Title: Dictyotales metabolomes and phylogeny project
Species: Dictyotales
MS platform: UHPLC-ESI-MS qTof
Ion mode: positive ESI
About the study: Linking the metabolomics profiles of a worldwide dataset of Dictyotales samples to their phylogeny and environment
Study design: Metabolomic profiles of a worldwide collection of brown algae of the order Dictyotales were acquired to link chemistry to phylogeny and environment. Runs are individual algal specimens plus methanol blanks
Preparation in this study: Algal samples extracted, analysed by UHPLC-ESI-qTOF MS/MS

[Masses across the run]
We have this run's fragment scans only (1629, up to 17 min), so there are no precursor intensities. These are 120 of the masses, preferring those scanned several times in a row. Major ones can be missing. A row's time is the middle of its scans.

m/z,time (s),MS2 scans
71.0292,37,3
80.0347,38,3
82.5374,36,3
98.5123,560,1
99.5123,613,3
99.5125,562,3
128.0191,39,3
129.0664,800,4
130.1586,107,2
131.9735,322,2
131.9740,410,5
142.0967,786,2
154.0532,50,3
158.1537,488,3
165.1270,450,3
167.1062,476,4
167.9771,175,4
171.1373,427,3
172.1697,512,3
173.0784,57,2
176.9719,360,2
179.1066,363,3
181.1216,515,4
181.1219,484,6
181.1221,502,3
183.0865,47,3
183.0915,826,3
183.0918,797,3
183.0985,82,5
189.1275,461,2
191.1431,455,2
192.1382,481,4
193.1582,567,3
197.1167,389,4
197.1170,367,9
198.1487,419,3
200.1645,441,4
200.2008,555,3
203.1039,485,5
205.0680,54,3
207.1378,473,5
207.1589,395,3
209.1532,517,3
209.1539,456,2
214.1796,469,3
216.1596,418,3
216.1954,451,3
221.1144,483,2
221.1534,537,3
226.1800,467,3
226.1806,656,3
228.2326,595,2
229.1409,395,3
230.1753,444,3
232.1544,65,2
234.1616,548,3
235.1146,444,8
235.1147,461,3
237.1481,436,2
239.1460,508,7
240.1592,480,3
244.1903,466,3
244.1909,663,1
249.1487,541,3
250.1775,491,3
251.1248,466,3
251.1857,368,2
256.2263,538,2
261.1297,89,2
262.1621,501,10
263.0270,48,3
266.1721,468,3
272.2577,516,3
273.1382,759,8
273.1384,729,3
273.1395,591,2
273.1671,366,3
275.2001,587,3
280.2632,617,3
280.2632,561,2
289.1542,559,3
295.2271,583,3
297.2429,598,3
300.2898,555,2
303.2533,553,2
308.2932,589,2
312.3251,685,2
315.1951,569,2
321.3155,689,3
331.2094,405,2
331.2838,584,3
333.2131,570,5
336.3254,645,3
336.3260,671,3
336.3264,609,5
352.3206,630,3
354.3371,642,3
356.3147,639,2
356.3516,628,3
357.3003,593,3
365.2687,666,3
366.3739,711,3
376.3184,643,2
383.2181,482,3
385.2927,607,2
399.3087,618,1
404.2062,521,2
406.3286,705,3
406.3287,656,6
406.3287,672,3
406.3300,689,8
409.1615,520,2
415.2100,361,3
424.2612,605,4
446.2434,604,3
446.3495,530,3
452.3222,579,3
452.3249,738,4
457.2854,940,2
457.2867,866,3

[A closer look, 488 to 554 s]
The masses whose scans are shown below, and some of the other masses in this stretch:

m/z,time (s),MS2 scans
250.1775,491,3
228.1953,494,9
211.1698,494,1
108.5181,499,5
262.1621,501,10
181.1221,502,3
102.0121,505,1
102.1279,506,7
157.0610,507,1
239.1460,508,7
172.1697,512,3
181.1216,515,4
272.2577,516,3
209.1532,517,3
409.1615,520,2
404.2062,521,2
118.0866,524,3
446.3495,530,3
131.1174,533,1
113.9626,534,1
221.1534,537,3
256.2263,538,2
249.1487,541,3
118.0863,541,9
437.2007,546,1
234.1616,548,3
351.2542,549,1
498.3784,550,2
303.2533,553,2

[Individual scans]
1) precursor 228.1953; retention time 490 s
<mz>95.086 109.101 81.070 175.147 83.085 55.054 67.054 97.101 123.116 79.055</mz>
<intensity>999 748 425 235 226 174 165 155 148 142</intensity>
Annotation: Ion formula C13H26NO2+; adduct and structure open. Likely class: Fatty Acyls.
Peaks:
55.054 = C4H7+ (C9H19NO2 lost)
67.054 = C5H7+ (C8H19NO2 lost)
79.055 = C6H7+
81.070 = C6H9+ (C7H17NO2 lost)
83.085 = C6H11+ (C7H15NO2 lost)
95.086 = C7H11+ (C6H15NO2 lost)
97.101 = C7H13+ (C6H13NO2 lost)
109.101 = C8H13+ (C5H13NO2 lost)
123.116 = C9H15+ (C4H11NO2 lost)

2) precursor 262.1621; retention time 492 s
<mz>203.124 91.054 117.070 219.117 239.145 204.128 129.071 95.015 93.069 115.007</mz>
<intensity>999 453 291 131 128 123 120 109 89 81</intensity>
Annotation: Low-mass fragments fit 117.070 C9H9+, 93.069 C7H9+, 91.054 C7H7+. Commonly read as 91.054 (benzyl or tropylium), though other structures fit.

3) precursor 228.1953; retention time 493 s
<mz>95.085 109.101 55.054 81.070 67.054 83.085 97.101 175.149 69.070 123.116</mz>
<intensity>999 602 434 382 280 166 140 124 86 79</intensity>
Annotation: Ion formula C13H26NO2+; adduct and structure open.
Peaks:
55.054 = C4H7+ (C9H19NO2 lost)
67.054 = C5H7+ (C8H19NO2 lost)
69.070 = C5H9+ (C8H17NO2 lost)
81.070 = C6H9+ (C7H17NO2 lost)
83.085 = C6H11+ (C7H15NO2 lost)
95.085 = C7H11+ (C6H15NO2 lost)
97.101 = C7H13+ (C6H13NO2 lost)
109.101 = C8H13+ (C5H13NO2 lost)
175.149 = C13H19+ (2 H2O + NH3 lost)

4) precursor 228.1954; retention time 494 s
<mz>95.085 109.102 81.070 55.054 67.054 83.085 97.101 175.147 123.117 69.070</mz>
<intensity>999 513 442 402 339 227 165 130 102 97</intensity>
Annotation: Ion formula C13H26NO2+; adduct and structure open.
Peaks:
55.054 = C4H7+ (C9H19NO2 lost)
67.054 = C5H7+ (C8H19NO2 lost)
69.070 = C5H9+ (C8H17NO2 lost)
81.070 = C6H9+ (C7H17NO2 lost)
83.085 = C6H11+ (C7H15NO2 lost)
95.085 = C7H11+ (C6H15NO2 lost)
97.101 = C7H13+ (C6H13NO2 lost)
109.102 = C8H13+ (C5H13NO2 lost)
123.117 = C9H15+ (C4H11NO2 lost)
175.147 = C13H19+ (2 H2O + NH3 lost)

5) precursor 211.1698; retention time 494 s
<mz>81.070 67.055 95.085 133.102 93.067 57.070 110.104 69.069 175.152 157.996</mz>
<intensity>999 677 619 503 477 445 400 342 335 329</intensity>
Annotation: Best ion formula, uncertain: C13H23O2+.

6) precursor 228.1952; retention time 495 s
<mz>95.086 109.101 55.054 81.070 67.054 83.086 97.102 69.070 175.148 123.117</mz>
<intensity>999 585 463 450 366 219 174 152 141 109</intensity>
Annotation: Ion formula C13H26NO2+; adduct and structure open.
Peaks:
55.054 = C4H7+ (C9H19NO2 lost)
67.054 = C5H7+ (C8H19NO2 lost)
69.070 = C5H9+ (C8H17NO2 lost)
81.070 = C6H9+ (C7H17NO2 lost)
83.086 = C6H11+ (C7H15NO2 lost)
95.086 = C7H11+ (C6H15NO2 lost)
97.102 = C7H13+ (C6H13NO2 lost)
109.101 = C8H13+ (C5H13NO2 lost)
123.117 = C9H15+ (C4H11NO2 lost)
175.148 = C13H19+ (2 H2O + NH3 lost)

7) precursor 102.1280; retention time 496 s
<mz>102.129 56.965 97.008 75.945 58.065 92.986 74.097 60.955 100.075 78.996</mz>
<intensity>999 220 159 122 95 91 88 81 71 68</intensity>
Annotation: Ion formula C6H16N+; adduct and structure open. A better scan would help confirm this.

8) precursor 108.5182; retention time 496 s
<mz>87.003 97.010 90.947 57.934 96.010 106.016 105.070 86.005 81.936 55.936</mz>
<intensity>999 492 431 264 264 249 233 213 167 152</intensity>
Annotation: Unknown.

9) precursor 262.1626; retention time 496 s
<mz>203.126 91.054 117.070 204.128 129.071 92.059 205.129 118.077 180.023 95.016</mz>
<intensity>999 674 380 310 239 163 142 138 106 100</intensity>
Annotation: Low-mass fragments fit 117.070 C9H9+, 91.054 C7H7+. Commonly read as 91.054 (benzyl or tropylium), though other structures fit.

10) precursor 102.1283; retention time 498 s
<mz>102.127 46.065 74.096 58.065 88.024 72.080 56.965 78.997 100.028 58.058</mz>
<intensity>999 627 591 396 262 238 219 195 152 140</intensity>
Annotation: Tentatively Triethylamine, CCN(CC)CC (C6H15N, [M+H]+). Likely class: Organonitrogen compounds.
Structure candidates for C6H15N [M+H]+, most likely first:
Triethylamine, CCN(CC)CC 0.65
none of these 0.35
Peaks:
46.065 = C2H8N+ (C4H8 lost)
58.065 = C3H8N+ (C3H8 lost)
72.080 = C4H10N+ (C2H6 lost)
74.096 = C4H12N+ (C2H4 lost)
102.127 = C6H16N+ precursor

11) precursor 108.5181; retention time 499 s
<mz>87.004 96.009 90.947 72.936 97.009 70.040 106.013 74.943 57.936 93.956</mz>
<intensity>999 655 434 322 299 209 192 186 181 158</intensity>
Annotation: Unknown.

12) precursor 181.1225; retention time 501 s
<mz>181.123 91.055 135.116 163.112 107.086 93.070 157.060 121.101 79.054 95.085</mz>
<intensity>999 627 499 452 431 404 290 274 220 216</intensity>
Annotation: Ion C11H17O2+, likely [M+H]+ of C11H16O2; structure open.
Structure candidates for C11H16O2 [M+H]+, most likely first:
Dihydroactinidiolide, CC1(C)CCCC2(C)OC(=O)C=C12 0.13
none of these 0.87
Peaks:
79.054 = C6H7+ (C5H10O2 lost)
91.055 = C7H7+ (C4H10O2 lost)
93.070 = C7H9+ (C4H8O2 lost)
95.085 = C7H11+ (C4H6O2 lost)
107.086 = C8H11+ (C3H6O2 lost)
121.101 = C9H13+ (C2H4O2 lost)
135.116 = C10H15+ (CH2O2 lost)
163.112 = C11H15O+ (H2O lost)
181.123 = C11H17O2+ precursor

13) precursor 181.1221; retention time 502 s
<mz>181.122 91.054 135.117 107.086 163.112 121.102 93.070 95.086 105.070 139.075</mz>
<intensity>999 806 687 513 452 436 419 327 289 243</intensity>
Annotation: Ion C11H17O2+, likely [M+H]+ of C11H16O2; structure open.
Structure candidates for C11H16O2 [M+H]+, most likely first:
Dihydroactinidiolide, CC1(C)CCCC2(C)OC(=O)C=C12 0.14
none of these 0.86
Peaks:
91.054 = C7H7+ (C4H10O2 lost)
93.070 = C7H9+ (C4H8O2 lost)
95.086 = C7H11+ (C4H6O2 lost)
105.070 = C8H9+ (C3H8O2 lost)
107.086 = C8H11+ (C3H6O2 lost)
121.102 = C9H13+ (C2H4O2 lost)
135.117 = C10H15+ (CH2O2 lost)
139.075 = C8H11O2+ (C3H6 lost)
163.112 = C11H15O+ (H2O lost)
181.122 = C11H17O2+ precursor

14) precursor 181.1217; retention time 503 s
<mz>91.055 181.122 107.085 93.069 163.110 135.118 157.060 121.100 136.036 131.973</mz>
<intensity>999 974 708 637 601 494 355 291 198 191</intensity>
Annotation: Ion C11H17O2+, likely [M+H]+ of C11H16O2; structure open.
Structure candidates for C11H16O2 [M+H]+, most likely first:
Dihydroactinidiolide, CC1(C)CCCC2(C)OC(=O)C=C12 0.13
none of these 0.87
Peaks:
91.055 = C7H7+ (C4H10O2 lost)
93.069 = C7H9+ (C4H8O2 lost)
107.085 = C8H11+ (C3H6O2 lost)
121.100 = C9H13+ (C2H4O2 lost)
135.118 = C10H15+ (CH2O2 lost)
181.122 = C11H17O2+ precursor

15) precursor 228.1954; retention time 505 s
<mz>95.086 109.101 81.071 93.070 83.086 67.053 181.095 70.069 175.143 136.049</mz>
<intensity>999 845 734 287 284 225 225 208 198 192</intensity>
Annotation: Ion formula C13H26NO2+; adduct and structure open.
Peaks:
67.053 = C5H7+ (C8H19NO2 lost)
83.086 = C6H11+ (C7H15NO2 lost)
93.070 = C7H9+
95.086 = C7H11+ (C6H15NO2 lost)
109.101 = C8H13+ (C5H13NO2 lost)

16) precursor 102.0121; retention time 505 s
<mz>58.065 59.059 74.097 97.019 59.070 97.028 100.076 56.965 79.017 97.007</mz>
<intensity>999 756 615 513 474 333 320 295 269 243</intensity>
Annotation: Not annotated.

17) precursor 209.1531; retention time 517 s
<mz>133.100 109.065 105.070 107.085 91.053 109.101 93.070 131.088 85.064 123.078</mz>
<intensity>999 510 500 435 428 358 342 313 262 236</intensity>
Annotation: Ion formula C13H21O2+; adduct and structure open.
Peaks:
85.064 = C5H9O+ (C8H12O lost)
91.053 = C7H7+ (C6H14O2 lost)
93.070 = C7H9+ (C6H12O2 lost)
105.070 = C8H9+ (C5H12O2 lost)
107.085 = C8H11+ (C5H10O2 lost)
109.065 = C7H9O+ (C6H12O lost)
109.101 = C8H13+ (C5H8O2 lost)
133.100 = C10H13+ (C3H8O2 lost)

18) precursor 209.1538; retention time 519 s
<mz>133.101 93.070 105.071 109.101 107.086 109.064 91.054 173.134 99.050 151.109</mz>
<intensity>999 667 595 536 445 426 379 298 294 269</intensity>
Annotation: Ion formula C13H21O2+; adduct and structure open.
Peaks:
91.054 = C7H7+ (C6H14O2 lost)
93.070 = C7H9+ (C6H12O2 lost)
107.086 = C8H11+ (C5H10O2 lost)
109.064 = C7H9O+ (C6H12O lost)
109.101 = C8H13+ (C5H8O2 lost)
133.101 = C10H13+ (C3H8O2 lost)

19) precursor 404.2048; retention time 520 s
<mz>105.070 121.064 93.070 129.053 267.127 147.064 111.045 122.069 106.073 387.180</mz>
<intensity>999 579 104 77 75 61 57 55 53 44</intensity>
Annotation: Ion C22H30NO6+, likely [M+NH4]+ of C22H26O6; structure open.
Structure candidates for C22H26O6 [M+NH4]+, most likely first:
Cc1ccc(C2OC3COC(c4ccc(C)cc4)OC3C(C(O)CO)O2)cc1 0.47
Cc1ccc(C2OCC(C(O)C(O)C3COC(c4ccc(C)cc4)O3)O2)cc1 0.09
Cc1ccccc1C1OC2COC(c3ccccc3C)OC2C(C(O)CO)O1 0.04
Cc1ccc(C2OCC(C3OC(c4ccc(C)cc4)OC3C(O)CO)O2)cc1 0.03
none of these 0.37
Peaks:
93.070 = C7H9+
105.070 = C8H9+
111.045 = C6H7O2+
121.064 = C8H9O+
147.064 = C6H11O4+
387.180 = C22H27O6+ (NH3 lost)

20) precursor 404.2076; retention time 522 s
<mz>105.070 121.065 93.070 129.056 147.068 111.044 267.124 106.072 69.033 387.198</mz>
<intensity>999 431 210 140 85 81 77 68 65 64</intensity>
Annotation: Ion C22H30NO6+, likely [M+NH4]+ of C22H26O6; structure open.
Structure candidates for C22H26O6 [M+NH4]+, most likely first:
Cc1ccc(C2OC3COC(c4ccc(C)cc4)OC3C(C(O)CO)O2)cc1 0.47
Cc1ccc(C2OCC(C(O)C(O)C3COC(c4ccc(C)cc4)O3)O2)cc1 0.09
Cc1ccccc1C1OC2COC(c3ccccc3C)OC2C(C(O)CO)O1 0.04
Cc1ccc(C2OCC(C3OC(c4ccc(C)cc4)OC3C(O)CO)O2)cc1 0.03
none of these 0.37
Peaks:
69.033 = C4H5O+
93.070 = C7H9+
105.070 = C8H9+
111.044 = C6H7O2+
121.065 = C8H9O+

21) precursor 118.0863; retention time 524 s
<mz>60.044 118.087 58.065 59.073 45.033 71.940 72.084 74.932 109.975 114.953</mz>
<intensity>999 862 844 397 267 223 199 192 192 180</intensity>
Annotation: Ion formula C5H12NO2+; adduct and structure open.
Peaks:
45.033 = C2H5O+ (C3H7NO lost)
58.065 = C3H8N+ (C2H4O2 lost)
60.044 = C2H6NO+ (C3H6O lost)
118.087 = C5H12NO2+ precursor

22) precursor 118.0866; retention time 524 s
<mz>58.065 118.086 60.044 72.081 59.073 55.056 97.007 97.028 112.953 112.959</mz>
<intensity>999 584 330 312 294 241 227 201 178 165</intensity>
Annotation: Ion formula C5H12NO2+; adduct and structure open. Likely class: Carboxylic acids and derivatives.
Peaks:
58.065 = C3H8N+ (C2H4O2 lost)
60.044 = C2H6NO+ (C3H6O lost)
72.081 = C4H10N+ (CH2O2 lost)
118.086 = C5H12NO2+ precursor

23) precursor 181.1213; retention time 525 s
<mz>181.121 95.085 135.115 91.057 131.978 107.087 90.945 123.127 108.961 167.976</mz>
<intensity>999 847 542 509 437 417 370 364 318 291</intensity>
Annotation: Ion formula C11H17O2+; adduct and structure open. Some main peaks are unassigned, so the spectrum may be mixed.

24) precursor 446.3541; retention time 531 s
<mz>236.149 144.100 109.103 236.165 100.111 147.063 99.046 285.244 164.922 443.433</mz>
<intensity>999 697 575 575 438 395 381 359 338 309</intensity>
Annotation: Low-mass fragments fit 100.111 C6H14N+.

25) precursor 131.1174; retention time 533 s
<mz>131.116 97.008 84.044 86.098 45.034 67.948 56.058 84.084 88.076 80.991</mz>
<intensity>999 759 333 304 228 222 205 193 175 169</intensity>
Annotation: Best ion formula, uncertain: C6H15N2O+.

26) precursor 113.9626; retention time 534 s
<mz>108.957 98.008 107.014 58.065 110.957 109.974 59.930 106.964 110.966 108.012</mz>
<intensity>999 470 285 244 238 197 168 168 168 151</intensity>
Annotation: Reads as inorganic or metal-containing ion.

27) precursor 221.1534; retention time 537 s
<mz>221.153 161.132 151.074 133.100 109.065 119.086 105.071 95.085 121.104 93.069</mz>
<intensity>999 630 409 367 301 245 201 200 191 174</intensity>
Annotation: Ion formula C14H21O2+; adduct and structure open.
Peaks:
93.069 = C7H9+ (C7H12O2 lost)
95.085 = C7H11+ (C7H10O2 lost)
105.071 = C8H9+ (C6H12O2 lost)
109.065 = C7H9O+ (C7H12O lost)
119.086 = C9H11+ (C5H10O2 lost)
133.100 = C10H13+ (C4H8O2 lost)
151.074 = C9H11O2+ (C5H10 lost)
161.132 = C12H17+ (C2H4O2 lost)
221.153 = C14H21O2+ precursor

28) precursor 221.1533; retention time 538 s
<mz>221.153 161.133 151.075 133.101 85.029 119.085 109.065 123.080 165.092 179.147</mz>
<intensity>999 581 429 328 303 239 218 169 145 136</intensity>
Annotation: Ion formula C14H21O2+; adduct and structure open.
Peaks:
85.029 = C4H5O2+ (C10H16 lost)
109.065 = C7H9O+ (C7H12O lost)
119.085 = C9H11+ (C5H10O2 lost)
123.080 = C8H11O+ (C6H10O lost)
133.101 = C10H13+ (C4H8O2 lost)
151.075 = C9H11O2+ (C5H10 lost)
161.133 = C12H17+ (C2H4O2 lost)
165.092 = C10H13O2+ (C4H8 lost)
221.153 = C14H21O2+ precursor

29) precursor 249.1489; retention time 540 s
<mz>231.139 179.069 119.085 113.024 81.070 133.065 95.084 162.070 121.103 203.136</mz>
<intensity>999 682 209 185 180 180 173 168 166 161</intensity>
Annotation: Ion formula C15H21O3+; adduct and structure open.
Structure candidates for C15H20O3 [M+H]+, most likely first:
Atractylenolide III, C=C1CCCC2(C)CC3(O)OC(=O)C(C)=C3CC12 0.10
Canellal, C=C1C(C)CCC2(C)C1CC=C(C=O)C2(O)C=O 0.04
none of these 0.86
Peaks:
81.070 = C6H9+ (C9H12O3 lost)
113.024 = C5H5O3+ (C10H16 lost)
119.085 = C9H11+ (C6H10O3 lost)
133.065 = C9H9O+ (C6H12O2 lost)
179.069 = C10H11O3+ (C5H10 lost)
231.139 = C15H19O2+ (H2O lost)

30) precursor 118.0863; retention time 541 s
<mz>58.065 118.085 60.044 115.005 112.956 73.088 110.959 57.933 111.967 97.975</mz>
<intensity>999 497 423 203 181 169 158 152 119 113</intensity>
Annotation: Ion formula C5H12NO2+; adduct and structure open. Likely class: Carboxylic acids and derivatives.
Peaks:
58.065 = C3H8N+ (C2H4O2 lost)
60.044 = C2H6NO+ (C3H6O lost)
118.085 = C5H12NO2+ precursor

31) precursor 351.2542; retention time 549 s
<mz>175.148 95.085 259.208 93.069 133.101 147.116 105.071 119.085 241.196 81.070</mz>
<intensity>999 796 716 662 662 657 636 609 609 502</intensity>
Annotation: Low-mass fragments fit 147.116 C11H15+, 133.101 C10H13+, 119.085 C9H11+, 105.071 C8H9+, 95.085 C7H11+, 93.069 C7H9+, 81.070 C6H9+.

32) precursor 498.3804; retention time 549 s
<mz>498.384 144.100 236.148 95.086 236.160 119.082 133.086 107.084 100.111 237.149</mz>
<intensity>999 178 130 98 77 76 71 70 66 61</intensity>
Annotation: [M+H]+ of LDGTS 18:2, C28H51NO6 (rule-based lipid annotation).
Peaks:
95.086 = C7H11+
236.148 = C10H22NO5+
498.384 = C28H52NO6+ precursor

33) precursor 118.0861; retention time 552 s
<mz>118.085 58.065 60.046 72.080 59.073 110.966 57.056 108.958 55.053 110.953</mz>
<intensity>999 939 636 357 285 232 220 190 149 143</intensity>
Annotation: Ion formula C5H12NO2+; adduct and structure open. Likely class: Carboxylic acids and derivatives.
Peaks:
58.065 = C3H8N+ (C2H4O2 lost)
72.080 = C4H10N+ (CH2O2 lost)
118.085 = C5H12NO2+ precursor

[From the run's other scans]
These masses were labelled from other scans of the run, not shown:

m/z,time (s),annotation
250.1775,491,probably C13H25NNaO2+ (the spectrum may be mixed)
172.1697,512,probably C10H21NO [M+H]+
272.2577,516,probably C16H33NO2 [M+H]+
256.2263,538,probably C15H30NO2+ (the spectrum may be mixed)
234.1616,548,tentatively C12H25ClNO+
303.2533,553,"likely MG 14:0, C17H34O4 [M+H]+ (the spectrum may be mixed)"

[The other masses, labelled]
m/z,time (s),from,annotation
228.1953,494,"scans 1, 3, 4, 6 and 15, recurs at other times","C13H26NO2+ (perhaps background, or a peak's tail)"
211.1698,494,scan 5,tentatively C13H23O2+
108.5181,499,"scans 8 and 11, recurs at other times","unlabelled (perhaps background, or a peak's tail)"
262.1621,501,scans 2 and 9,unlabelled
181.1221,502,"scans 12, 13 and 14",probably C11H16O2 [M+H]+
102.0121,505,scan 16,unlabelled
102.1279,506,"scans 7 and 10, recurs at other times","tentatively Triethylamine, C6H15N [M+H]+, usually a lab contaminant (perhaps background, or a peak's tail)"
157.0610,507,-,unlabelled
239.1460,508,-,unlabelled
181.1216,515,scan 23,probably C11H17O2+ (the spectrum may be mixed)
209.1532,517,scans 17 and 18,C13H21O2+
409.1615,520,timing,probably [M+Na]+ of the molecule that gives 404.2062 (C22H26O6)
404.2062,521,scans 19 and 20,probably C22H26O6 [M+NH4]+
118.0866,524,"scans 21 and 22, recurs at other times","C5H12NO2+ (perhaps background, or a peak's tail)"
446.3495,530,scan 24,unlabelled
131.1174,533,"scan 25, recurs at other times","tentatively C6H15N2O+ (perhaps background, or a peak's tail)"
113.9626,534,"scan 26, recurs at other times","probably an inorganic or metal-containing ion (perhaps background, or a peak's tail)"
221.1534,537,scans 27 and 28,C14H21O2+
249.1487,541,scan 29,C15H21O3+
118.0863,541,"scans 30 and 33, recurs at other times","C5H12NO2+ (perhaps background, or a peak's tail)"
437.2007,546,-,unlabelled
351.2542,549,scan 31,unlabelled
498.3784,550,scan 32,"LDGTS 18:2, C28H51NO6 [M+H]+"

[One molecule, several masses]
- At 521 s, 2 masses probably come from one molecule, C22H26O6: 404.2062 [M+NH4]+ and 409.1615 [M+Na]+.